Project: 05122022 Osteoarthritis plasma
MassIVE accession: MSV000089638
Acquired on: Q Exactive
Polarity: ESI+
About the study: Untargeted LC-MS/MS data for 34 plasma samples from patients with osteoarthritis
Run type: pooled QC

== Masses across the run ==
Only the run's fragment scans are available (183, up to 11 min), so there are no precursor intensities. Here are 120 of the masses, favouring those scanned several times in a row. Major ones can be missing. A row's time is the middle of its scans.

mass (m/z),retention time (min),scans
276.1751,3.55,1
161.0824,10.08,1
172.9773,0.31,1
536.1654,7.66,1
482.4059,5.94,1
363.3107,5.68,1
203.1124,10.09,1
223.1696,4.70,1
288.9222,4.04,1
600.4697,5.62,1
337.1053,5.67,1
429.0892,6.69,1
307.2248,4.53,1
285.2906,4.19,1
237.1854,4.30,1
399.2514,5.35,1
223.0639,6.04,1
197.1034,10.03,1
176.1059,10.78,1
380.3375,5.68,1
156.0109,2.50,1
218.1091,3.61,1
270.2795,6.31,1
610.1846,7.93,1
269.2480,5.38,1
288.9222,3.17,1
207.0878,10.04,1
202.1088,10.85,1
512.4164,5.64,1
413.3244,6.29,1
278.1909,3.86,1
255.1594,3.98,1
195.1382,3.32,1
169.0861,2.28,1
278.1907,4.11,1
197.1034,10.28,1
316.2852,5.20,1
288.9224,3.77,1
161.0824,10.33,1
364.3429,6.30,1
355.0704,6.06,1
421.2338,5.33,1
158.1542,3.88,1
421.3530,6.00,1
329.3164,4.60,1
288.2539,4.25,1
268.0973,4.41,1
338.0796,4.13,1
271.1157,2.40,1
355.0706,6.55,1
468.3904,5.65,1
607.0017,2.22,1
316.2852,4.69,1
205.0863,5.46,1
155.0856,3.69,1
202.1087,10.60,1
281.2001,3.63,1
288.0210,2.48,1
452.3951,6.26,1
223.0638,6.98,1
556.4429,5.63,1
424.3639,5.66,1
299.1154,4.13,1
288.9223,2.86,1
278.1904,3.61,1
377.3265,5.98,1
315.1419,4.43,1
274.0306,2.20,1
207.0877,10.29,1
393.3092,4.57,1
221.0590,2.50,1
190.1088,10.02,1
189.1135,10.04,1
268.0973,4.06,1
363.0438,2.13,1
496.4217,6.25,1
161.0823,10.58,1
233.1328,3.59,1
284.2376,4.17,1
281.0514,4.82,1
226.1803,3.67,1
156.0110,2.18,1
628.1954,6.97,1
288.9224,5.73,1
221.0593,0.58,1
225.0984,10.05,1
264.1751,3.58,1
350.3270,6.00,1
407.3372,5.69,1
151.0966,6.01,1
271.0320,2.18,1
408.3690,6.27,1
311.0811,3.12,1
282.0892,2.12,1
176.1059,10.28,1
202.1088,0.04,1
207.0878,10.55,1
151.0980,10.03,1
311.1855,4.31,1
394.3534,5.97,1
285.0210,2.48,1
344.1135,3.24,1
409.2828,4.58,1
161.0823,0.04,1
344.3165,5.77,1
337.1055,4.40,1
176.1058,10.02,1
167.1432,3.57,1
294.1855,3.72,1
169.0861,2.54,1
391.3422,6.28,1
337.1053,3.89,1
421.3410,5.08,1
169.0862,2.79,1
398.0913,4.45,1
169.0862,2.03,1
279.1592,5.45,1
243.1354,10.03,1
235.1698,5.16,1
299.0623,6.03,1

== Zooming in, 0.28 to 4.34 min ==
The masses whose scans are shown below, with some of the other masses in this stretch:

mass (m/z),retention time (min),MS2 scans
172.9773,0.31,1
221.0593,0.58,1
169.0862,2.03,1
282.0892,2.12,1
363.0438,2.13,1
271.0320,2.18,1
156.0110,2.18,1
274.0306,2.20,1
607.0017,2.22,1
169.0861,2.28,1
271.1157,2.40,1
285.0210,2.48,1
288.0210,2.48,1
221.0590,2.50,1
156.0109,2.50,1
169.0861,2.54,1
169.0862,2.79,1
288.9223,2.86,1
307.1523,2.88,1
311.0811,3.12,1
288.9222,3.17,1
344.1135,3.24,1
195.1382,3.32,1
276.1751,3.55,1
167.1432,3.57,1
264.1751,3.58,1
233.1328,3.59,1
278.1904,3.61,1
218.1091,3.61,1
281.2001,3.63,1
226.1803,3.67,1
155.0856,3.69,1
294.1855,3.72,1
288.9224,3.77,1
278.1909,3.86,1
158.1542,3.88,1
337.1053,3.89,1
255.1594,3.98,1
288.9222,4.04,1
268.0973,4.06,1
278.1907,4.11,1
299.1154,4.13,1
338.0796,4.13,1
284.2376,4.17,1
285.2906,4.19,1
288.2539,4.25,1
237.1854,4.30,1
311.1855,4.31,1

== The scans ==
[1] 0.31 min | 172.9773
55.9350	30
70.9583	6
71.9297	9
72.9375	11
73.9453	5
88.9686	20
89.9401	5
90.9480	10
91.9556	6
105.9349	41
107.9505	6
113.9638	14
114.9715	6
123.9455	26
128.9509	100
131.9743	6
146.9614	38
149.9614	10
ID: Likely inorganic or metal-containing ion.

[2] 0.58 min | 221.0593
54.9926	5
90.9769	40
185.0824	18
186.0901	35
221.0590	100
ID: C10H10ClN4+; most likely C10H9ClN4 as [M+H]+. No structure assigned.
Assigned peaks:
  m/z 185.0824 C10H9N4+
  m/z 186.0901 C10H10N4+•
  m/z 221.0590 C10H10ClN4+ precursor
Ranked candidates for C10H9ClN4 [M+H]+:
  4-N-(6-chloropyridazin-3-yl)benzene-1,4-diamine, Nc1ccc(Nc2ccc(Cl)nn2)cc1 0.07
  Nc1ccc(Nc2nccc(Cl)n2)cc1 (in silico) 0.06
  4-N-(5-chloropyrimidin-2-yl)benzene-1,4-diamine, Nc1ccc(Nc2ncc(Cl)cn2)cc1 0.06
  other 0.81

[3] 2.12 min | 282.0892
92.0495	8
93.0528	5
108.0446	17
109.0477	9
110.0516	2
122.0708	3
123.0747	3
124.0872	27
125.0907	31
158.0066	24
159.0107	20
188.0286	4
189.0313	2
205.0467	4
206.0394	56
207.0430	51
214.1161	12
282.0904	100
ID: Low-mass fragments fit 122.0708 C6H8N3+, 108.0446 C6H6NO+, 92.0495 C6H6N+. No confident formula. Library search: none.

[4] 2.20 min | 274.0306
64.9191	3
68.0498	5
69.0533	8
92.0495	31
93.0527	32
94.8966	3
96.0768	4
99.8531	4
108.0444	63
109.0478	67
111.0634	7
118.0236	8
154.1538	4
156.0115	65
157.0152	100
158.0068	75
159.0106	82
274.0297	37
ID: Low-mass fragments fit 92.0495 C6H6N+, 68.0498 C4H6N+. No confident formula. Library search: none.

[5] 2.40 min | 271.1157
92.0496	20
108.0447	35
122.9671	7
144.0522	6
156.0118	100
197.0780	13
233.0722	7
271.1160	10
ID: Low-mass fragments fit 108.0447 C6H6NO+, 92.0496 C6H6N+. No confident formula. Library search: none.

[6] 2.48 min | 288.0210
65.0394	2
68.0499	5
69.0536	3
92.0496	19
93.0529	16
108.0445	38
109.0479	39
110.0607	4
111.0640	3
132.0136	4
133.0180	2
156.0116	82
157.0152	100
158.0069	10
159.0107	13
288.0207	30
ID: [M+H]+ of C10H10ClN3O3S; best candidate, uncertain: Cc1onc(NS(=O)(=O)c2ccc(N)cc2)c1Cl.
Assigned peaks:
  m/z 68.0499 C4H6N+
  m/z 92.0496 C6H6N+
  m/z 108.0445 C6H6NO+
  m/z 110.0607 C6H8NO+
  m/z 156.0116 C6H6NO2S+
  m/z 159.0107 C6H7O3S+
  m/z 288.0207 C10H11ClN3O3S+ precursor
Ranked candidates for C10H10ClN3O3S [M+H]+:
  Cc1onc(NS(=O)(=O)c2ccc(N)cc2)c1Cl 0.66
  other 0.34

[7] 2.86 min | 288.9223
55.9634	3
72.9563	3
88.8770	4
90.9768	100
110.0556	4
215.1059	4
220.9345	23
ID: Likely inorganic or metal-containing ion.

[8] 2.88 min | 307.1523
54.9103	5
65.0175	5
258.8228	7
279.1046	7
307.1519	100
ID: Best ion formula, uncertain: C15H24NaO5+.

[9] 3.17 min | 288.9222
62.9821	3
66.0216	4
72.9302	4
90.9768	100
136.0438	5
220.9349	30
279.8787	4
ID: Likely inorganic or metal-containing ion.

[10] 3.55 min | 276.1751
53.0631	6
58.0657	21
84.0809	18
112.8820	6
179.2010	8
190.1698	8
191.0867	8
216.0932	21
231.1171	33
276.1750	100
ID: [M+H]+ of C20H21N; best candidate, uncertain: cyclobenzaprine, CN(C)CCC=C1c2ccccc2C=Cc2ccccc21.
Assigned peaks:
  m/z 58.0657 C3H8N+
  m/z 84.0809 C5H10N+
  m/z 191.0867 C15H11+
  m/z 216.0932 C17H12+•
  m/z 231.1171 C18H15+
  m/z 276.1750 C20H22N+ precursor
Ranked candidates:
  cyclobenzaprine, CN(C)CCC=C1c2ccccc2C=Cc2ccccc21 as [M+H]+ 0.58
  CN(C)CCC=C1C=c2ccccc2=Cc2ccccc21 as [M+H]+ 0.07
  CN(C)CCCC1(O)c2ccccc2C=Cc2ccccc21 as [M+H-H2O]+ 0.07
  CN(C)CCCC1(O)C=c2ccccc2=Cc2ccccc21 as [M+H-H2O]+ 0.05
  E-10-Hydroxyamitriptyline, CN(C)CCC=C1c2ccccc2CC(O)c2ccccc21 as [M+H-H2O]+ 0.05
  other 0.18

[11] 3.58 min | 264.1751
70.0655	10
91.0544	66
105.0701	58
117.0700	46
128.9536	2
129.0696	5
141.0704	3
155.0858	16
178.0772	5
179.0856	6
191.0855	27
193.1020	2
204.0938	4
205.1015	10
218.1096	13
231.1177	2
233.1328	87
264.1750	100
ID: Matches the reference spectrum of Nortriptyline. Formula C19H21N, ion [M+H]+, structure c1cccc2c1CCc1ccccc1C2=CCCNC. Class: Dibenzocycloheptenes.
Assigned peaks:
  m/z 70.0655 C4H8N+
  m/z 91.0544 C7H7+ benzyl/tropylium
  m/z 105.0701 C8H9+
  m/z 117.0700 C9H9+
  m/z 129.0696 C10H9+
  m/z 141.0704 C11H9+
  m/z 155.0858 C12H11+
  m/z 179.0856 C14H11+
  m/z 191.0855 C15H11+
  m/z 193.1020 C15H13+
  m/z 205.1015 C16H13+ (piece *C=C1c2ccccc2CCc2ccccc21)
  m/z 218.1096 C17H14+•
  m/z 233.1328 C18H17+
  m/z 264.1750 C19H22N+ precursor

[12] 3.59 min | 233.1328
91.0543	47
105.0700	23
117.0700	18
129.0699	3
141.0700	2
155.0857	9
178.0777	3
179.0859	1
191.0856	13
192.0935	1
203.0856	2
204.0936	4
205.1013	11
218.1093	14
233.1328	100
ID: Ion formula C18H17+; adduct and structure open.
Assigned peaks:
  m/z 91.0543 C7H7+
  m/z 105.0700 C8H9+
  m/z 117.0700 C9H9+
  m/z 129.0699 C10H9+
  m/z 155.0857 C12H11+
  m/z 191.0856 C15H11+
  m/z 203.0856 C16H11+
  m/z 205.1013 C16H13+
  m/z 218.1093 C17H14+•
  m/z 233.1328 C18H17+ precursor

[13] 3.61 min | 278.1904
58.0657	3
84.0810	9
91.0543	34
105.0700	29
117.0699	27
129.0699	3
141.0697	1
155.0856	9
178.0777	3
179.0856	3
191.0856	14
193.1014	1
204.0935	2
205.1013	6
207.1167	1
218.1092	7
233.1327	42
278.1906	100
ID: Amitriptyline, C20H23N, [M+H]+, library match (level 2). SMILES c1ccc2c(c1)CCc1ccccc1C2=CCCN(C)C. (Dibenzocycloheptenes).
Assigned peaks:
  m/z 58.0657 C3H8N+ dimethyliminium
  m/z 84.0810 C5H10N+
  m/z 91.0543 C7H7+ benzyl/tropylium
  m/z 105.0700 C8H9+
  m/z 117.0699 C9H9+
  m/z 129.0699 C10H9+
  m/z 141.0697 C11H9+
  m/z 155.0856 C12H11+
  m/z 179.0856 C14H11+
  m/z 191.0856 C15H11+
  m/z 193.1014 C15H13+
  m/z 205.1013 C16H13+ (piece *C=C1c2ccccc2CCc2ccccc21)
  m/z 207.1167 C16H15+ (piece *C=C1c2ccccc2CCc2ccccc21)
  m/z 218.1092 C17H14+•
  m/z 233.1327 C18H17+
  m/z 278.1906 C20H24N+ precursor

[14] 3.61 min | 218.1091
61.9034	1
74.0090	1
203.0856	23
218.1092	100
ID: Best ion formula, uncertain: C12H13FN3+.
Assigned peaks:
  m/z 203.0856 C11H10FN3+•
  m/z 218.1092 C12H13FN3+ precursor

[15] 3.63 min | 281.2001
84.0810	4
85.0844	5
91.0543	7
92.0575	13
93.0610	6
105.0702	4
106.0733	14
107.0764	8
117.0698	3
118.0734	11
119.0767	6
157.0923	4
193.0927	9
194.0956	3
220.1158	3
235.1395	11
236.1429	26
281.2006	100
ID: Mass differences fit C2H7N to 236.1429. Low-mass fragments fit 117.0698 C9H9+, 105.0702 C8H9+, 91.0543 C7H7+, 84.0810 C5H10N+. Possible markers: 91.0543 (benzyl or tropylium). No confident formula. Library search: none.

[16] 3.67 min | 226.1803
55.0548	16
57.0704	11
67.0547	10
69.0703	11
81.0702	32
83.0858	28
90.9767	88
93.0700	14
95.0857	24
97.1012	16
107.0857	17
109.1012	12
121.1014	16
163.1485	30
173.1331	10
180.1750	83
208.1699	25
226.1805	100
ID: Best ion formula, uncertain: C13H24NO2+.
Assigned peaks:
  m/z 55.0548 C4H7+
  m/z 57.0704 C4H9+
  m/z 67.0547 C5H7+
  m/z 69.0703 C5H9+
  m/z 81.0702 C6H9+
  m/z 83.0858 C6H11+
  m/z 93.0700 C7H9+
  m/z 95.0857 C7H11+
  m/z 97.1012 C7H13+
  m/z 107.0857 C8H11+
  m/z 109.1012 C8H13+
  m/z 121.1014 C9H13+
  m/z 163.1485 C12H19+
  m/z 173.1331 C13H17+
  m/z 180.1750 C12H22N+
  m/z 208.1699 C13H22NO+
  m/z 226.1805 C13H24NO2+ precursor

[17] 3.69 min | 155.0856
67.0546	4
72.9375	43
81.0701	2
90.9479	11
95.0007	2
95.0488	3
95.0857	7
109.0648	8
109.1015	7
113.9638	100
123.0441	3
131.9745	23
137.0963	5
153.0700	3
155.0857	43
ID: No confident formula. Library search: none.

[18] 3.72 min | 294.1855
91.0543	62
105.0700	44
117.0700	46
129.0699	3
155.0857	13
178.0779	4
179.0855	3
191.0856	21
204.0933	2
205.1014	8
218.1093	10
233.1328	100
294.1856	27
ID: Ion formula C20H24NO+; adduct and structure open. Class: Dibenzocycloheptenes.
Assigned peaks:
  m/z 91.0543 C7H7+
  m/z 105.0700 C8H9+
  m/z 117.0700 C9H9+
  m/z 155.0857 C12H11+
  m/z 191.0856 C15H11+
  m/z 205.1014 C16H13+
  m/z 233.1328 C18H17+
  m/z 294.1856 C20H24NO+ precursor

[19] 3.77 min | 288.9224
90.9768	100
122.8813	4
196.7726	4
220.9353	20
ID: Likely inorganic or metal-containing ion.

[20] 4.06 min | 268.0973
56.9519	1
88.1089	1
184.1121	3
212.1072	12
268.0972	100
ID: Ion formula C16H14NO3+; adduct and structure open. Class: Coumarins and derivatives.
Assigned peaks:
  m/z 184.1121 C13H14N+
  m/z 212.1072 C14H14NO+
  m/z 268.0972 C16H14NO3+ precursor

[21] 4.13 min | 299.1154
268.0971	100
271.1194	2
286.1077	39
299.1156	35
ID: Ranked ion formulas (unconfirmed): C15H15N4O3+, score 0.21. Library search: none.

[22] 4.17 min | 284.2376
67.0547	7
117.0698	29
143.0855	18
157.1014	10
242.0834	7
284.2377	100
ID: Ion formula C20H30N+; adduct and structure open.
Assigned peaks:
  m/z 67.0547 C5H7+
  m/z 117.0698 C9H9+
  m/z 143.0855 C11H11+
  m/z 157.1014 C12H13+
  m/z 284.2377 C20H30N+ precursor

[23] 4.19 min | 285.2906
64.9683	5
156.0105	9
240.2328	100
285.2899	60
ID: [M+H]+ of C17H36N2O; a weak lead is N-[3-(Dimethylamino)propyl]dodecanamide, CCCCCCCCCCCC(=O)NCCCN(C)C or something close to it.
Assigned peaks:
  m/z 240.2328 C15H30NO+
  m/z 285.2899 C17H37N2O+ precursor
Ranked candidates for C17H36N2O [M+H]+:
  N-[3-(Dimethylamino)propyl]dodecanamide, CCCCCCCCCCCC(=O)NCCCN(C)C 0.47
  N-[2-(dimethylamino)ethyl]tridecanamide, CCCCCCCCCCCCC(=O)NCCN(C)C 0.15
  N-[2-(dimethylamino)ethyl]-N-methyldodecanamide, CCCCCCCCCCCC(=O)N(C)CCN(C)C 0.03
  other 0.35

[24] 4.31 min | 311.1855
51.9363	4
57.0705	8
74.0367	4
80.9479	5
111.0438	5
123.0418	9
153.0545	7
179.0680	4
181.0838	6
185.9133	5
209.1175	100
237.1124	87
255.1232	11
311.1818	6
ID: C17H27O5+; most likely C17H26O5 as [M+H]+. No structure assigned.
Assigned peaks:
  m/z 57.0705 C4H9+
  m/z 111.0438 C6H7O2+
  m/z 153.0545 C8H9O3+
  m/z 209.1175 C12H17O3+
  m/z 237.1124 C13H17O4+
  m/z 255.1232 C13H19O5+

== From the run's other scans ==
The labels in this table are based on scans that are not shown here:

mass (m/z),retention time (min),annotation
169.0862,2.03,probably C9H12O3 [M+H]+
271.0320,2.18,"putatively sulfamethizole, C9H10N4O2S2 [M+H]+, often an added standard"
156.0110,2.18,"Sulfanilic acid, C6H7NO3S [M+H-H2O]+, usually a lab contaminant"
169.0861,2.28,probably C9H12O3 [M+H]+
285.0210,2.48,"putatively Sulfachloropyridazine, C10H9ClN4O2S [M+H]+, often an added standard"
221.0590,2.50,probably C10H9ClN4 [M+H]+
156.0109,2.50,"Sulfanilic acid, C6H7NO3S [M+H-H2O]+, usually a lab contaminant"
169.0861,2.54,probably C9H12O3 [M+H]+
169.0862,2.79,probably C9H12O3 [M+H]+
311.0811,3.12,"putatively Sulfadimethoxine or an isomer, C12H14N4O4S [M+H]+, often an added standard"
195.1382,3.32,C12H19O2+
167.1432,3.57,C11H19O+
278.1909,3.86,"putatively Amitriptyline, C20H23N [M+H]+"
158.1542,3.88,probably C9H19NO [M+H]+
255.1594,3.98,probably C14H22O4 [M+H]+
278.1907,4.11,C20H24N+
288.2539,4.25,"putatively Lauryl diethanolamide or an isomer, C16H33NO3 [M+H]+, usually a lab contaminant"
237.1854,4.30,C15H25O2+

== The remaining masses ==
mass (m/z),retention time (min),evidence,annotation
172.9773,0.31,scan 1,probably an inorganic or metal-containing ion
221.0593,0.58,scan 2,probably C10H9ClN4 [M+H]+
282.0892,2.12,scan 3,unlabelled
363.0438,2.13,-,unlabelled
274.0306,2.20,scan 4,unlabelled
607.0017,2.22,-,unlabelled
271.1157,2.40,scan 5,unlabelled
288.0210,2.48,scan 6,"tentatively Cc1onc(NS(=O)(=O)c2ccc(N)cc2)c1Cl, C10H10ClN3O3S [M+H]+, often an added standard"
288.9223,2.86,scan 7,probably an inorganic or metal-containing ion
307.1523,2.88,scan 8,tentatively C15H24NaO5+
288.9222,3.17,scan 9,probably an inorganic or metal-containing ion
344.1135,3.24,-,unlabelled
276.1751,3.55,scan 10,"tentatively cyclobenzaprine, C20H21N [M+H]+"
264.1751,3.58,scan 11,"putatively Nortriptyline, C19H21N [M+H]+"
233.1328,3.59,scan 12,C18H17+
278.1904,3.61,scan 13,"putatively Amitriptyline, C20H23N [M+H]+"
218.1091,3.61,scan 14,tentatively C12H13FN3+
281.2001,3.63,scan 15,unlabelled
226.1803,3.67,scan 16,tentatively C13H24NO2+
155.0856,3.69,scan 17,unlabelled
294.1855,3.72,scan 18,C20H24NO+
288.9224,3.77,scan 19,probably an inorganic or metal-containing ion
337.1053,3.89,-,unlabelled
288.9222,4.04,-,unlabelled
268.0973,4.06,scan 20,C16H14NO3+
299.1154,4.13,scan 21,unlabelled
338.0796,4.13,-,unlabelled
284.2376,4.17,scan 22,C20H30N+
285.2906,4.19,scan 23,"tentatively N-[3-(Dimethylamino)propyl]dodecanamide or an isomer, C17H36N2O [M+H]+, usually a lab contaminant"
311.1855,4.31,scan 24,probably C17H26O5 [M+H]+